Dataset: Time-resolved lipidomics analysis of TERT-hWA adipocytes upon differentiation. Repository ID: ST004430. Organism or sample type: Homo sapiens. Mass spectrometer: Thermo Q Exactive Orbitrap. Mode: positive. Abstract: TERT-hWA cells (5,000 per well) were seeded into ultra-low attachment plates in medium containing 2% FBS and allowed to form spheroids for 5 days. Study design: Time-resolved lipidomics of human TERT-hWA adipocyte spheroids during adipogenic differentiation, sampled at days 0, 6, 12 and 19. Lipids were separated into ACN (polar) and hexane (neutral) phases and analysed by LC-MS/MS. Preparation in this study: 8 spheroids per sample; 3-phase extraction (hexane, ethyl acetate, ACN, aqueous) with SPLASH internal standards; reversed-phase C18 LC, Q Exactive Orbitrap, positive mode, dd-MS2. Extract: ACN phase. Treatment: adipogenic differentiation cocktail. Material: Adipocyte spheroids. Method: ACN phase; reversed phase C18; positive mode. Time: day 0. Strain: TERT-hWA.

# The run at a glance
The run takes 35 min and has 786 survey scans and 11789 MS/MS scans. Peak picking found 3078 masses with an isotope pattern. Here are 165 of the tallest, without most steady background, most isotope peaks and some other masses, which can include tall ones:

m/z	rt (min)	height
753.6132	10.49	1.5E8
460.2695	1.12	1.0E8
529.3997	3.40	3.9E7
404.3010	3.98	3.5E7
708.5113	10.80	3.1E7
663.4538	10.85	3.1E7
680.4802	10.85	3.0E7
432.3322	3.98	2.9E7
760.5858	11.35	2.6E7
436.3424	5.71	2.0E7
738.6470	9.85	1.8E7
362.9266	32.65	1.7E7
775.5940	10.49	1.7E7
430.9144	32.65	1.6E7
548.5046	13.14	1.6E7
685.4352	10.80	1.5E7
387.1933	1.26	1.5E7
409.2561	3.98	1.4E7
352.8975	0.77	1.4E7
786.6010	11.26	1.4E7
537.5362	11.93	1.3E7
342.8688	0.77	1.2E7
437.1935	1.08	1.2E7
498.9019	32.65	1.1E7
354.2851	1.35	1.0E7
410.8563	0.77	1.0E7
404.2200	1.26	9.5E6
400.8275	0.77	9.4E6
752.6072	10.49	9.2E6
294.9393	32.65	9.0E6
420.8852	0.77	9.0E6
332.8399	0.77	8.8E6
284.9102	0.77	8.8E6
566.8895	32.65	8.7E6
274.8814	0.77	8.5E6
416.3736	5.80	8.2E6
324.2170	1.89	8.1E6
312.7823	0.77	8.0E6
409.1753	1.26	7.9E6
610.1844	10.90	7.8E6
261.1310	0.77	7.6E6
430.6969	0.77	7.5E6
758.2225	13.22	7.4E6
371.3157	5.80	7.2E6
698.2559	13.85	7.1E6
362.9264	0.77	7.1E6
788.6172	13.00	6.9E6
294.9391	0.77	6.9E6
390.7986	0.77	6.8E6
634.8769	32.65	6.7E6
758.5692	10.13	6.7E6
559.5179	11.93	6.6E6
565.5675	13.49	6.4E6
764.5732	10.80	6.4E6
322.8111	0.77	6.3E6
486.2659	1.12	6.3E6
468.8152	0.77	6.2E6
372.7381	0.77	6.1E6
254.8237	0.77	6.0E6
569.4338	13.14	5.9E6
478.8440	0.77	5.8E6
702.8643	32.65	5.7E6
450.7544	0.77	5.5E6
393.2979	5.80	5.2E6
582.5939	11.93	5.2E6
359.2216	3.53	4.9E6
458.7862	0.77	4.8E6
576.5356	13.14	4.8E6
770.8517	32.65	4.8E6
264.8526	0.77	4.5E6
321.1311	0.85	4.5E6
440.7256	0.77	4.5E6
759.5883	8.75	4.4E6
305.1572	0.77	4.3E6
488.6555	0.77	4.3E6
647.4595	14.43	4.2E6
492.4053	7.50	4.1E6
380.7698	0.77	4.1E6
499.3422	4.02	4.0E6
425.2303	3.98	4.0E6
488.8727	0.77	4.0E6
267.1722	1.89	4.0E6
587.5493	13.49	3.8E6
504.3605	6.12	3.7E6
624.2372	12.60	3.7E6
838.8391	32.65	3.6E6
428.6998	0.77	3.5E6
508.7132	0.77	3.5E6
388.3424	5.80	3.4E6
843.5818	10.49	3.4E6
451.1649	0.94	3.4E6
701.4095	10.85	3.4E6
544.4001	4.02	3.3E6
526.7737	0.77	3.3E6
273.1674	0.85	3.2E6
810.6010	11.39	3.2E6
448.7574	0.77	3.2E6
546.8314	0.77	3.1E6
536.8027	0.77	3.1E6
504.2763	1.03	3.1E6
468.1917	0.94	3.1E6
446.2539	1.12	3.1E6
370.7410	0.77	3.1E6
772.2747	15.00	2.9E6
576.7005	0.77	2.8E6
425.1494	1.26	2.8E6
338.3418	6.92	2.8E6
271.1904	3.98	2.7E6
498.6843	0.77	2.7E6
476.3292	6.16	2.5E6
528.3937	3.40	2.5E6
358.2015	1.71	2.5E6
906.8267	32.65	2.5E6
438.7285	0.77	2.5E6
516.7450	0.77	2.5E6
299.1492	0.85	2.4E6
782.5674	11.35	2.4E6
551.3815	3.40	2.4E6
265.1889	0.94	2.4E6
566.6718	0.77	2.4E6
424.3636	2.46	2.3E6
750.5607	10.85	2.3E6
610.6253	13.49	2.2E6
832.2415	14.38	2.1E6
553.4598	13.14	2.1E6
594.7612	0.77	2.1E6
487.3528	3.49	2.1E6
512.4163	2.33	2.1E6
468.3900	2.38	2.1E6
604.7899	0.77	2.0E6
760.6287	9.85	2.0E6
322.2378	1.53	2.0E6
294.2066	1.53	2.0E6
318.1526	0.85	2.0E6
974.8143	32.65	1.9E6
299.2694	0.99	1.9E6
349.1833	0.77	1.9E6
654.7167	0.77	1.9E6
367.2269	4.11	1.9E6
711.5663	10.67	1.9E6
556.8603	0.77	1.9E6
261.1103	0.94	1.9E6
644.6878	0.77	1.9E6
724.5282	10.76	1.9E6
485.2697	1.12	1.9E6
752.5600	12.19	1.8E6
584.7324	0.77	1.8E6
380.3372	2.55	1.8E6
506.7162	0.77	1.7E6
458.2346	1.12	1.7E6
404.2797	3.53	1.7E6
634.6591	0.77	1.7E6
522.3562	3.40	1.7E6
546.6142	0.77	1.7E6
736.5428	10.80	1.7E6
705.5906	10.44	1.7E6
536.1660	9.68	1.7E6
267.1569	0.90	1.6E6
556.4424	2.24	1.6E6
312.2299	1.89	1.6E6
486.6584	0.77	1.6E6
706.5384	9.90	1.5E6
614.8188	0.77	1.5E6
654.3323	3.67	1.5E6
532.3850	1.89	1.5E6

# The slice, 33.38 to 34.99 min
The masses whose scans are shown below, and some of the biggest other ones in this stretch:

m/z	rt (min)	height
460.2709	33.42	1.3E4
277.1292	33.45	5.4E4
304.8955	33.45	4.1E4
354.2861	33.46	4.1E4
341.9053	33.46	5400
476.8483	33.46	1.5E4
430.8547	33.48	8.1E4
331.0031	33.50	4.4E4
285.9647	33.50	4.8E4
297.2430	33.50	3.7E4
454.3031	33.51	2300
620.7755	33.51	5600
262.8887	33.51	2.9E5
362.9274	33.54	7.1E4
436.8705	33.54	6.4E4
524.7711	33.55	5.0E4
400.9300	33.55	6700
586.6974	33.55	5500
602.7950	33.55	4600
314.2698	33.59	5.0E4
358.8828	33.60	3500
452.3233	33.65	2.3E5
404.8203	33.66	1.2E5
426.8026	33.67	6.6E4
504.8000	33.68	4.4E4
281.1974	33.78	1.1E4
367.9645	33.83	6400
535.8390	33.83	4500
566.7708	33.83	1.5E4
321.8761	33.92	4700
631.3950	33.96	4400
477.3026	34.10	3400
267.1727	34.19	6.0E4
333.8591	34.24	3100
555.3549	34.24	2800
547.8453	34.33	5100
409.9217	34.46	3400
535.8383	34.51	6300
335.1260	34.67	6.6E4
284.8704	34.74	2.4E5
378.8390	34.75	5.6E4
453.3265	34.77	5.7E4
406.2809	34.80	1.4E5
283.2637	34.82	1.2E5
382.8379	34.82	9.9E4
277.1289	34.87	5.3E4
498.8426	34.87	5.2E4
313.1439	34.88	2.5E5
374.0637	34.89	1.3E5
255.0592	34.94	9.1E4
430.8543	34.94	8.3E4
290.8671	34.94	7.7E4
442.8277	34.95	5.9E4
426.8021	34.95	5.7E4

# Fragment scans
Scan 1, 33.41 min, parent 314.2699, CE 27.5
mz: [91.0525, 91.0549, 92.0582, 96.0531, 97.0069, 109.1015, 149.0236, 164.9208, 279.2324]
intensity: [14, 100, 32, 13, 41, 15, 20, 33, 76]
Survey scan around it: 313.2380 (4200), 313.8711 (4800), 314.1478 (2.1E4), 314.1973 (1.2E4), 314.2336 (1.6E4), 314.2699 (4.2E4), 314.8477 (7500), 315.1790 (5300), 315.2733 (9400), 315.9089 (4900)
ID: Mass differences fit H2O + NH3 to 279.2324. Ion formula probably C18H36NO3+. A better scan would help confirm this. The spectrum may be mixed.

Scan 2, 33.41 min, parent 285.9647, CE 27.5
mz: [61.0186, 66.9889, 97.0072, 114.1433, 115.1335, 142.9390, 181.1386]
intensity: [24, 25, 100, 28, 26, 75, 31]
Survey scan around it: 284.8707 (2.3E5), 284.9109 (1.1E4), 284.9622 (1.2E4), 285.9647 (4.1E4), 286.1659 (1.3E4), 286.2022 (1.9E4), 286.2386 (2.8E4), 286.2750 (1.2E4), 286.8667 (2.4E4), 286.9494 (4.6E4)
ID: Reads as inorganic or metal-containing ion. A better scan would help confirm this. The spectrum may be mixed.

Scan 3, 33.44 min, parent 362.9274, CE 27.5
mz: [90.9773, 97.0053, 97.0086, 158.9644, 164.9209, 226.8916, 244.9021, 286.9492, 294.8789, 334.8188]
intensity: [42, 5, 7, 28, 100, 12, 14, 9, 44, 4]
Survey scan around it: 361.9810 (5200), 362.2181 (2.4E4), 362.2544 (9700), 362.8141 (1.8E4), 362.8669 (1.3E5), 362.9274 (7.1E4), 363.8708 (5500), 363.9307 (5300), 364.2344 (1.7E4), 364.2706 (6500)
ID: Reads as salt cluster ion. The spectrum may be mixed.

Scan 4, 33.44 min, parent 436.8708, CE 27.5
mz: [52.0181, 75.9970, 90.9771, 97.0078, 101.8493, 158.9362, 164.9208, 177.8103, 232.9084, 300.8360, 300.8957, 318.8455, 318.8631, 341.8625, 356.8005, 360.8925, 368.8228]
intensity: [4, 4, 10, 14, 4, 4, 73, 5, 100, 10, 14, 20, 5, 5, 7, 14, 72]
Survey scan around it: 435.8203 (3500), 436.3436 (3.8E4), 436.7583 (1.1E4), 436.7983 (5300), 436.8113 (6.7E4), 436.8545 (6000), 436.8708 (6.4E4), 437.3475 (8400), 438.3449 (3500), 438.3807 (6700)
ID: Reads as inorganic or metal-containing ion. The spectrum may be mixed.

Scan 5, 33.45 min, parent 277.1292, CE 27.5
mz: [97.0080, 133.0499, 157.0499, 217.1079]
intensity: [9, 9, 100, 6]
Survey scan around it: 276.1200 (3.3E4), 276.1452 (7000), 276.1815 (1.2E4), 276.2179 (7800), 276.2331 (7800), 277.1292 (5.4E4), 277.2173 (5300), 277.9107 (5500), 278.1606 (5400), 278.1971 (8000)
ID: Fragments: 217.1079 C10H17O5+, 157.0499 C7H9O4+, 133.0499 C5H9O4+. Likely Triethyl citrate, CCOC(=O)CC(O)(CC(=O)OCC)C(=O)OCC (C12H20O7, [M+H]+). Likely class: Carboxylic acids and derivatives.
Chance of each structure for C12H20O7 [M+H]+:
Triethyl citrate, CCOC(=O)CC(O)(CC(=O)OCC)C(=O)OCC: 84%
other: 16%

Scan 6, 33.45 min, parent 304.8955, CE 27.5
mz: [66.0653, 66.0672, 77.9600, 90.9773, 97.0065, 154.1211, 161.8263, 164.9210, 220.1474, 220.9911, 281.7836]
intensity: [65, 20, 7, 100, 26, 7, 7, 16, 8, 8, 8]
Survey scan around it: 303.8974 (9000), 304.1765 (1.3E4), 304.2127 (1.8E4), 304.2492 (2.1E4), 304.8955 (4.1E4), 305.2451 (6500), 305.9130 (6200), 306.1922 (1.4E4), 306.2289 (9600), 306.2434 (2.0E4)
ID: Reads as inorganic or metal-containing ion. A better scan would help confirm this.

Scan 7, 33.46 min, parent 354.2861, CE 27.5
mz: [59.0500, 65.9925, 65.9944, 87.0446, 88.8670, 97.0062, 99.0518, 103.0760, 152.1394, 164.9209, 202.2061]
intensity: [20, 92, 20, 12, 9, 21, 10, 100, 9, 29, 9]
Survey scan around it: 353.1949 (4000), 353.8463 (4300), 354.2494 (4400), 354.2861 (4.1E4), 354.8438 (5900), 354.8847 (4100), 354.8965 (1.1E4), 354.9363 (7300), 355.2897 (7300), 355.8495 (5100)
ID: Low-mass fragments fit 103.0760 C5H11O2+, 87.0446 C4H7O2+. No formula scored well. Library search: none.

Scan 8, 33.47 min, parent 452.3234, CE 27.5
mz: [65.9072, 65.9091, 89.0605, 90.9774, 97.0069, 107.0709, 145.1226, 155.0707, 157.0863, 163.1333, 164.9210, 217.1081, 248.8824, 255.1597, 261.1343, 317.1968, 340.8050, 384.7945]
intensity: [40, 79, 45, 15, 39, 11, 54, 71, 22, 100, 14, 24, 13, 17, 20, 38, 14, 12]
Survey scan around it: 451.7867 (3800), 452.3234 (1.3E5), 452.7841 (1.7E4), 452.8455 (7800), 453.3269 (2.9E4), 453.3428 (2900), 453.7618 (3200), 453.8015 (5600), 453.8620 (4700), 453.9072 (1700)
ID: Likely Bis[2-(2-butoxyethoxy)ethyl] hexandioate, CCCCOCCOCCOC(=O)CCCCC(=O)OCCOCCOCCCC (C22H42O8, [M+NH4]+). A better scan would help confirm this.
Chance of each structure for C22H42O8 [M+NH4]+:
Bis[2-(2-butoxyethoxy)ethyl] hexandioate, CCCCOCCOCCOC(=O)CCCCC(=O)OCCOCCOCCCC: 73%
other: 27%

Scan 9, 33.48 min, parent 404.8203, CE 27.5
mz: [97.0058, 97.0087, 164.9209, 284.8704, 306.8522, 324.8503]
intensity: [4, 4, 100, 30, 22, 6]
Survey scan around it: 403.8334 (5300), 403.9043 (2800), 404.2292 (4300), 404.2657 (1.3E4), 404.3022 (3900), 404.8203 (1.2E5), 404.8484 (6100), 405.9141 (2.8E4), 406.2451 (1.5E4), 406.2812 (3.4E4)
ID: Reads as inorganic or metal-containing ion.

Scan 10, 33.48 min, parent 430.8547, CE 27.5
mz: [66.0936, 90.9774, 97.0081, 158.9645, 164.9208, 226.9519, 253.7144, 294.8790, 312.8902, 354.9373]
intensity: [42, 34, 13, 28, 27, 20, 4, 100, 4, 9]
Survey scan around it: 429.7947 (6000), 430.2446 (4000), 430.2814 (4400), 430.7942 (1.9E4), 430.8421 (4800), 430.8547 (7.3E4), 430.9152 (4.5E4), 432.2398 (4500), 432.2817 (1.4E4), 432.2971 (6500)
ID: Reads as inorganic or metal-containing ion.

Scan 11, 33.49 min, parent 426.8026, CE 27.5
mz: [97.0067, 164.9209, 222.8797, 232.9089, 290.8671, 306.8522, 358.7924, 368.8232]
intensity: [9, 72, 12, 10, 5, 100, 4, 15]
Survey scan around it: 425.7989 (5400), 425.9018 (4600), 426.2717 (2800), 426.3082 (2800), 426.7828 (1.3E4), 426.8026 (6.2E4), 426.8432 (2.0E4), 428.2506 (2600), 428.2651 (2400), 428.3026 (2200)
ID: Reads as inorganic or metal-containing ion.

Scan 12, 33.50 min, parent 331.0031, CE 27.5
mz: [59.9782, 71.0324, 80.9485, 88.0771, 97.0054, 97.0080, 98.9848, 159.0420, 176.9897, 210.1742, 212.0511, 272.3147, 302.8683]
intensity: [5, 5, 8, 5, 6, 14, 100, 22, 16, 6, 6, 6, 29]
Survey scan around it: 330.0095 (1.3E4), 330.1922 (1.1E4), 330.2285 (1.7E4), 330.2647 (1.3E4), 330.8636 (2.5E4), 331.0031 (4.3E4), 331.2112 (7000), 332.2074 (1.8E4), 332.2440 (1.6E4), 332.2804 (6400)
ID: Formula candidates: C9H12N2NaO6S2+ 0.09. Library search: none. The spectrum may be mixed.

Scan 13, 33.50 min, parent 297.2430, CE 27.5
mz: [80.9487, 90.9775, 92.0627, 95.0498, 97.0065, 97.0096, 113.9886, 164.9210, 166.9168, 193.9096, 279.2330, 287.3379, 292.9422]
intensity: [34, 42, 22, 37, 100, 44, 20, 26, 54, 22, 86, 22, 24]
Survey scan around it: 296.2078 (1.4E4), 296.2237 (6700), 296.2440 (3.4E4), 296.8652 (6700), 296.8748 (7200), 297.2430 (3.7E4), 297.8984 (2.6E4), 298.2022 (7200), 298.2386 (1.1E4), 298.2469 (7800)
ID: Mass differences fit H2O to 279.2330. Ion formula C18H33O3+; adduct and structure open. A better scan would help confirm this. Much of the strong signal is not assigned to this ion. The spectrum may be mixed.

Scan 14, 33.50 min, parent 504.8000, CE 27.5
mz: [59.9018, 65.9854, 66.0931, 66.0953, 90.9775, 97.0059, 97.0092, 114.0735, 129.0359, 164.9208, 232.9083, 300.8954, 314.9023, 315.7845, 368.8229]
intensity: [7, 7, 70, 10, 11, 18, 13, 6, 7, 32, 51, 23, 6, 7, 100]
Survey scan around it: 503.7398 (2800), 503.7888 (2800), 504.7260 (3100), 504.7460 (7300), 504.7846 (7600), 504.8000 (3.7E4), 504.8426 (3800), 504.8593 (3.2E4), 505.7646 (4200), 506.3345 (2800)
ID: Reads as inorganic or metal-containing ion. The spectrum may be mixed.

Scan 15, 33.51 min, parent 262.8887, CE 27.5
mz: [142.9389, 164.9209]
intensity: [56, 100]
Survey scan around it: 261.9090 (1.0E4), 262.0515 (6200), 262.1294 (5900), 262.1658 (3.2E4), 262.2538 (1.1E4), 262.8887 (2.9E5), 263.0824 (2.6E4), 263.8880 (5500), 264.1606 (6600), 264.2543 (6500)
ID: Reads as inorganic or metal-containing ion.

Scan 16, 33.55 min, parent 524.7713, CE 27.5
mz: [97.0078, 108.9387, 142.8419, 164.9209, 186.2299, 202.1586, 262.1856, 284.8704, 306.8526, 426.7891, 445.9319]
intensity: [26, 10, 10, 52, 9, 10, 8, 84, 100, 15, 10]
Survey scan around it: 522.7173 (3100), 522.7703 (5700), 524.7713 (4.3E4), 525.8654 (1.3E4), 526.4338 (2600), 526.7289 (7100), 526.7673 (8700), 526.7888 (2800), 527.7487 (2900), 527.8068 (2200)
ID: Reads as inorganic or metal-containing ion.

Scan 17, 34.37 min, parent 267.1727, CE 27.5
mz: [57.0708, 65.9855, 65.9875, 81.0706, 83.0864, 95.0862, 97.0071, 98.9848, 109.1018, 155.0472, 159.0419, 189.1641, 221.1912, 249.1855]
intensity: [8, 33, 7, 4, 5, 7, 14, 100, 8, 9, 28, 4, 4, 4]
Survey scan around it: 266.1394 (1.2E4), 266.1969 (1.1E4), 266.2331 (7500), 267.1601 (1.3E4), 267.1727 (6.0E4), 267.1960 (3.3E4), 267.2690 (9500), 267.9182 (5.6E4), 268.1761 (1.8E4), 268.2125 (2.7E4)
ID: Fragments: 155.0472 C4H12O4P+, 109.1018 C8H13+, 98.9848 H4O4P+, 57.0708 C4H9+. Ion formula C12H28O4P+; adduct and structure open. Likely class: Organic phosphoric acids and derivatives.

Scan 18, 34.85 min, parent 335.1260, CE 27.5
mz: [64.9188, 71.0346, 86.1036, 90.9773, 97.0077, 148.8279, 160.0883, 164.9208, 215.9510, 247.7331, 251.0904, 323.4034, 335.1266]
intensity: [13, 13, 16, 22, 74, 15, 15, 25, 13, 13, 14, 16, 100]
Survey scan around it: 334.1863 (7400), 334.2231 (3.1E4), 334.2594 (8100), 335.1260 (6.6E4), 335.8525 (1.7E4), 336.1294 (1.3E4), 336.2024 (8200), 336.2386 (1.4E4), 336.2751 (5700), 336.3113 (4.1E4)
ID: Ion formula C19H20NaO4+; adduct and structure open. This ion alone may not settle the call. Much of the strong signal is not assigned to this ion.

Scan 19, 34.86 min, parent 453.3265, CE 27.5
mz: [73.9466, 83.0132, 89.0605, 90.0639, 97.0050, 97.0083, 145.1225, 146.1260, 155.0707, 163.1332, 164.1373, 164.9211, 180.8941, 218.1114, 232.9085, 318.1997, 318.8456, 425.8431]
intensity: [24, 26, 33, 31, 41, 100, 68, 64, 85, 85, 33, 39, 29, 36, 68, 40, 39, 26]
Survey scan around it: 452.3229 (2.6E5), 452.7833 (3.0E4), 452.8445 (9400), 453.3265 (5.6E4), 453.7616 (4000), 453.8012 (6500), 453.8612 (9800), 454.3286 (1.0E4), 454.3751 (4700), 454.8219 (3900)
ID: Ion formula C22H46NO8+; adduct and structure open. What was isolated is the M+1 isotope of that ion.

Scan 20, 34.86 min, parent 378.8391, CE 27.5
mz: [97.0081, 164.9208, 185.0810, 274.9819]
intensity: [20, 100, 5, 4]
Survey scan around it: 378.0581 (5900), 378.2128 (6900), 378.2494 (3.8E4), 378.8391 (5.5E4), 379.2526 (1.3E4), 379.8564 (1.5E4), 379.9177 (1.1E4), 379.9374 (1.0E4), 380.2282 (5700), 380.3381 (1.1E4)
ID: Reads as inorganic or metal-containing ion. A better scan would help confirm this.

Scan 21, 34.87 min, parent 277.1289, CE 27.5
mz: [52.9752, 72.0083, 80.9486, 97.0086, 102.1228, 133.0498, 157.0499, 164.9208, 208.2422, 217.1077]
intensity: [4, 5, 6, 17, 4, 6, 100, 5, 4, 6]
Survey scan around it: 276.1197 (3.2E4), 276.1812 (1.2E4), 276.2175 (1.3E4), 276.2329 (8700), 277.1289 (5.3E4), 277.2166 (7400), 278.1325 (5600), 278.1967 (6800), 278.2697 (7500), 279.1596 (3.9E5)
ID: Likely Triethyl citrate, CCOC(=O)CC(O)(CC(=O)OCC)C(=O)OCC (C12H20O7, [M+H]+). Likely class: Carboxylic acids and derivatives. A better scan would help confirm this.
Chance of each structure for C12H20O7 [M+H]+:
Triethyl citrate, CCOC(=O)CC(O)(CC(=O)OCC)C(=O)OCC: 82%
other: 18%

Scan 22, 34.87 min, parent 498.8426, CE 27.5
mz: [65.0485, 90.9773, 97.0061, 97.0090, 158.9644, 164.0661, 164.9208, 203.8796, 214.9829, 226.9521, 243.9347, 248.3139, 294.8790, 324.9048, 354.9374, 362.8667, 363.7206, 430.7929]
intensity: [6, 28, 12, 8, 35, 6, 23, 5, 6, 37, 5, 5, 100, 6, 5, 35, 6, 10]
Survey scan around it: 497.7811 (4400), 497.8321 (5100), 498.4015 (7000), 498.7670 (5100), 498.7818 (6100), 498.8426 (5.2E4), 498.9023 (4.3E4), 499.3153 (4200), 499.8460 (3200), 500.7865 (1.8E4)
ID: Reads as inorganic or metal-containing ion. The spectrum may be mixed.

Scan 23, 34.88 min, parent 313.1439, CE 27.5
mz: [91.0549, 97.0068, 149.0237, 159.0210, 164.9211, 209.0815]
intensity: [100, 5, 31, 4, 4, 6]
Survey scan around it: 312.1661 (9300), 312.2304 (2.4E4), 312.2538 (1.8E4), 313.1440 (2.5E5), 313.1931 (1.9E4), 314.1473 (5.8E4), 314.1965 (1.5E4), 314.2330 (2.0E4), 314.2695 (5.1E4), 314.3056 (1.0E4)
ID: Assigned ions: 209.0815 C11H13O4+, 149.0237 C8H5O3+, 91.0549 C7H7+. [M+H]+ of C19H20O4; probably Benzyl butyl phthalate, CCCCOC(=O)c1ccccc1C(=O)OCc1ccccc1 or a near isomer. Likely class: Benzene and substituted derivatives.

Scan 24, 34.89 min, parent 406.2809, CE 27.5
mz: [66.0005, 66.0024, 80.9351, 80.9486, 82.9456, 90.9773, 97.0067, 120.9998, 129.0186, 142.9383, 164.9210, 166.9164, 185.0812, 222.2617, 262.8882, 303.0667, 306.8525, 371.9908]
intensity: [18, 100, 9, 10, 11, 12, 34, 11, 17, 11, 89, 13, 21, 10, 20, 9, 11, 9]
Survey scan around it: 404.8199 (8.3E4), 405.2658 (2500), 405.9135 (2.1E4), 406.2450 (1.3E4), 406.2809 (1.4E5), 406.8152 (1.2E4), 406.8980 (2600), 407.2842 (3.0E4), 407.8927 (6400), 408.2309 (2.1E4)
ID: Ion formula probably C20H40NO7+. This spectrum alone may not be enough to confirm it. Much of the strong signal is not assigned to this ion.

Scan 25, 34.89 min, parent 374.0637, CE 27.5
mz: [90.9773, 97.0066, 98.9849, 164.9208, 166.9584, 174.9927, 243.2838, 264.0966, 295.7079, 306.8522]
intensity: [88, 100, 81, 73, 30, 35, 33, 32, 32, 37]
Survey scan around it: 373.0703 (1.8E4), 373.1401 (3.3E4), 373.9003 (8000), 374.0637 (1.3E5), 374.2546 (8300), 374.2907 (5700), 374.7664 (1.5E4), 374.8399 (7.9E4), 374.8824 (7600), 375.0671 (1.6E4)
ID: Reads as inorganic or metal-containing ion.

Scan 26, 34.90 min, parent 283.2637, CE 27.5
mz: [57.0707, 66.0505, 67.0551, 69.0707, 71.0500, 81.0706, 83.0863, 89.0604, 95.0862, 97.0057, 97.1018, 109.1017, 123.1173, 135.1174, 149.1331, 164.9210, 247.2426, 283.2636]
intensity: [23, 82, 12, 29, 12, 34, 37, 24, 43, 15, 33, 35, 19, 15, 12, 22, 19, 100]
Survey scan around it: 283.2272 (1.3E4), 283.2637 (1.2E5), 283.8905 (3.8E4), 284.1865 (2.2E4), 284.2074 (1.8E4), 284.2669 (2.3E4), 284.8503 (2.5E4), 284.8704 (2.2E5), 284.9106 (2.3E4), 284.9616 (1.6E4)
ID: Mass differences fit 2 H2O to 247.2426. Peaks explained: 95.0862 C7H11+, 83.0863 C6H11+. Likely formula C18H34O2 ([M+H]+, ion C18H35O2+).

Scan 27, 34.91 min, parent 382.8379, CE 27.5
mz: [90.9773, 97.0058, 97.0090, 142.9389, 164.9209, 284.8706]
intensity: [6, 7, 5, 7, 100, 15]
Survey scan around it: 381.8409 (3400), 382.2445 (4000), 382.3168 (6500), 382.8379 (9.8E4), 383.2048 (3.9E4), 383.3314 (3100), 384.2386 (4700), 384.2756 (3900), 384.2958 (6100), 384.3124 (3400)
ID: Reads as inorganic or metal-containing ion.

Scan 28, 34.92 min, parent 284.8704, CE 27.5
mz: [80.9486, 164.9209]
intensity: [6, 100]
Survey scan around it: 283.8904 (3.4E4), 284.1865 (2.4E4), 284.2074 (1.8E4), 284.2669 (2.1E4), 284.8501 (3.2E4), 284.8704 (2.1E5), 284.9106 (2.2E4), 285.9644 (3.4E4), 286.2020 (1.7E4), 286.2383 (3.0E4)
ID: Reads as inorganic or metal-containing ion.

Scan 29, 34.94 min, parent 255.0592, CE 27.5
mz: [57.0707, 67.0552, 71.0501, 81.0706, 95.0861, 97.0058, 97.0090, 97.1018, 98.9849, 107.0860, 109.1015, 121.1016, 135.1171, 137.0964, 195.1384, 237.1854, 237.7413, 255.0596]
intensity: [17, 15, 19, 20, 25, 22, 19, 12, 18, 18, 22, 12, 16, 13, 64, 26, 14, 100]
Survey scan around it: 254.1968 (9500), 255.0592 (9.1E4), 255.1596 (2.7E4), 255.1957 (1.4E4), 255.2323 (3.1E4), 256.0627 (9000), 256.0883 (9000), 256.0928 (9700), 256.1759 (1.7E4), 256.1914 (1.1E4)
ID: No formula scored well. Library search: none.

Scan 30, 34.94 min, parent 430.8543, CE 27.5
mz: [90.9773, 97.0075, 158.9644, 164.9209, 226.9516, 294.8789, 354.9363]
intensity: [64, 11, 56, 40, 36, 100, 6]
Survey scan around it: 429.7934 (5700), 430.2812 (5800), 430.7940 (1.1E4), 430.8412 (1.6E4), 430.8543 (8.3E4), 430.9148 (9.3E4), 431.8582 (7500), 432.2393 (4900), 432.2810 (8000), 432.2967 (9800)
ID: Reads as inorganic or metal-containing ion. The spectrum may be mixed.

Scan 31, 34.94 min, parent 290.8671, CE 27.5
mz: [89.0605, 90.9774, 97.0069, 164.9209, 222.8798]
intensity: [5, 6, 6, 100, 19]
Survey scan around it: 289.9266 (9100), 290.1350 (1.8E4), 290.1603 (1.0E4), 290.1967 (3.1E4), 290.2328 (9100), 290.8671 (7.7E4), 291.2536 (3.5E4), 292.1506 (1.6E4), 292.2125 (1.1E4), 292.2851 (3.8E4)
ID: Reads as inorganic or metal-containing ion.

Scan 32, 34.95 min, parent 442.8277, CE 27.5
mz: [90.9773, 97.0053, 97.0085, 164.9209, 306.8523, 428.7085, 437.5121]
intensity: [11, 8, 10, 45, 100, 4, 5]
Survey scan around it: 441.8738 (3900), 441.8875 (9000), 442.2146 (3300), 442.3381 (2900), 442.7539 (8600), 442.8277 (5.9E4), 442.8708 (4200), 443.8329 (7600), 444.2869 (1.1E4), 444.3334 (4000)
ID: Reads as inorganic or metal-containing ion.

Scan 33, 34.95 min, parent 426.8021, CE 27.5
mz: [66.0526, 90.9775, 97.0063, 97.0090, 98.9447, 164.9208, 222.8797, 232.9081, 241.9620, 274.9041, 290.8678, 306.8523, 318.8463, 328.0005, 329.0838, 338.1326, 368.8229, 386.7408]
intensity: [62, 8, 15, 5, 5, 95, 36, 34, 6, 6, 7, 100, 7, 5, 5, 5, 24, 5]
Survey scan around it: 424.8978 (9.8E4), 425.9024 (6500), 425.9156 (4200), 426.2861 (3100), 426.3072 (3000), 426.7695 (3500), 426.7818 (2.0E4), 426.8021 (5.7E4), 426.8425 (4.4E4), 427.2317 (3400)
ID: Reads as inorganic or metal-containing ion. The spectrum may be mixed.

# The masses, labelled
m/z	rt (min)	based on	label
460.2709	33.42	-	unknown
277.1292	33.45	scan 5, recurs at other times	likely Triethyl citrate, C12H20O7 [M+H]+, usually a lab contaminant (perhaps background, or a peak's tail)
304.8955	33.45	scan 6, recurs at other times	probably an inorganic or metal-containing ion (perhaps background, or a peak's tail)
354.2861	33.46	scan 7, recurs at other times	unknown (perhaps background, or a peak's tail)
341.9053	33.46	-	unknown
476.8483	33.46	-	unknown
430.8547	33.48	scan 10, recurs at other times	probably an inorganic or metal-containing ion (perhaps background, or a peak's tail)
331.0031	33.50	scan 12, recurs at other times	unknown (perhaps background, or a peak's tail)
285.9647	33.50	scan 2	probably an inorganic or metal-containing ion
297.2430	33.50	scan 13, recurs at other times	probably C18H33O3+ (the spectrum may be mixed) (perhaps background, or a peak's tail)
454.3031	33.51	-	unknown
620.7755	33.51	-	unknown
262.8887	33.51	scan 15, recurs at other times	probably an inorganic or metal-containing ion (perhaps background, or a peak's tail)
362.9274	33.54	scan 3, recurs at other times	probably a salt cluster ion (perhaps background, or a peak's tail)
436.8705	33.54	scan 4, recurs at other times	probably an inorganic or metal-containing ion (perhaps background, or a peak's tail)
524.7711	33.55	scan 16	probably an inorganic or metal-containing ion
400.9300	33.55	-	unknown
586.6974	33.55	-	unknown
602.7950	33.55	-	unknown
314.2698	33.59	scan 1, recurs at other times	tentatively C18H36NO3+ (the spectrum may be mixed) (perhaps background, or a peak's tail)
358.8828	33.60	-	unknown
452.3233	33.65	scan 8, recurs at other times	likely Bis[2-(2-butoxyethoxy)ethyl] hexandioate, C22H42O8 [M+NH4]+, usually a lab contaminant (perhaps background, or a peak's tail)
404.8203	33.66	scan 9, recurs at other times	probably an inorganic or metal-containing ion (perhaps background, or a peak's tail)
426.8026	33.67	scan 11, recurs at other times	probably an inorganic or metal-containing ion (perhaps background, or a peak's tail)
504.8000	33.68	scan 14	probably an inorganic or metal-containing ion
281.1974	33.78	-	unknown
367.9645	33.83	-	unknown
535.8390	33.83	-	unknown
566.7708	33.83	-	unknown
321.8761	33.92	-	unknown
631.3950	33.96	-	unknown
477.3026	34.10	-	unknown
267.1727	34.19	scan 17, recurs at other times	C12H28O4P+ (perhaps background, or a peak's tail)
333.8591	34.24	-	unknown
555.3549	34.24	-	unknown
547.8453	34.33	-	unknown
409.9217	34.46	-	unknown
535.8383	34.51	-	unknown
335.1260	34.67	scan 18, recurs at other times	probably C19H20NaO4+ (the spectrum may be mixed) (perhaps background, or a peak's tail)
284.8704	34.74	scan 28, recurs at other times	probably an inorganic or metal-containing ion (perhaps background, or a peak's tail)
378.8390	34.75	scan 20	probably an inorganic or metal-containing ion
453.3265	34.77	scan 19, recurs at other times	perhaps an isotope peak of C22H46NO8+ (perhaps background, or a peak's tail)
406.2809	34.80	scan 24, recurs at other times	tentatively C20H40NO7+ (the spectrum may be mixed) (perhaps background, or a peak's tail)
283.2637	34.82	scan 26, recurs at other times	probably C18H34O2 [M+H]+ (perhaps background, or a peak's tail)
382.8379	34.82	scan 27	probably an inorganic or metal-containing ion
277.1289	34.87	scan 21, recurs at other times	likely Triethyl citrate, C12H20O7 [M+H]+, usually a lab contaminant (perhaps background, or a peak's tail)
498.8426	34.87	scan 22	probably an inorganic or metal-containing ion
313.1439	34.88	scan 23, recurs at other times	likely Benzyl butyl phthalate or an isomer, C19H20O4 [M+H]+, usually a lab contaminant (perhaps background, or a peak's tail)
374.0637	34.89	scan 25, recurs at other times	probably an inorganic or metal-containing ion (perhaps background, or a peak's tail)
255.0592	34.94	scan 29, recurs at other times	unknown (perhaps background, or a peak's tail)
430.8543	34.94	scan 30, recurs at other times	probably an inorganic or metal-containing ion (perhaps background, or a peak's tail)
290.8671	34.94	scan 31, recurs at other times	probably an inorganic or metal-containing ion (perhaps background, or a peak's tail)
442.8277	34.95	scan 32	probably an inorganic or metal-containing ion
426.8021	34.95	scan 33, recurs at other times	probably an inorganic or metal-containing ion (perhaps background, or a peak's tail)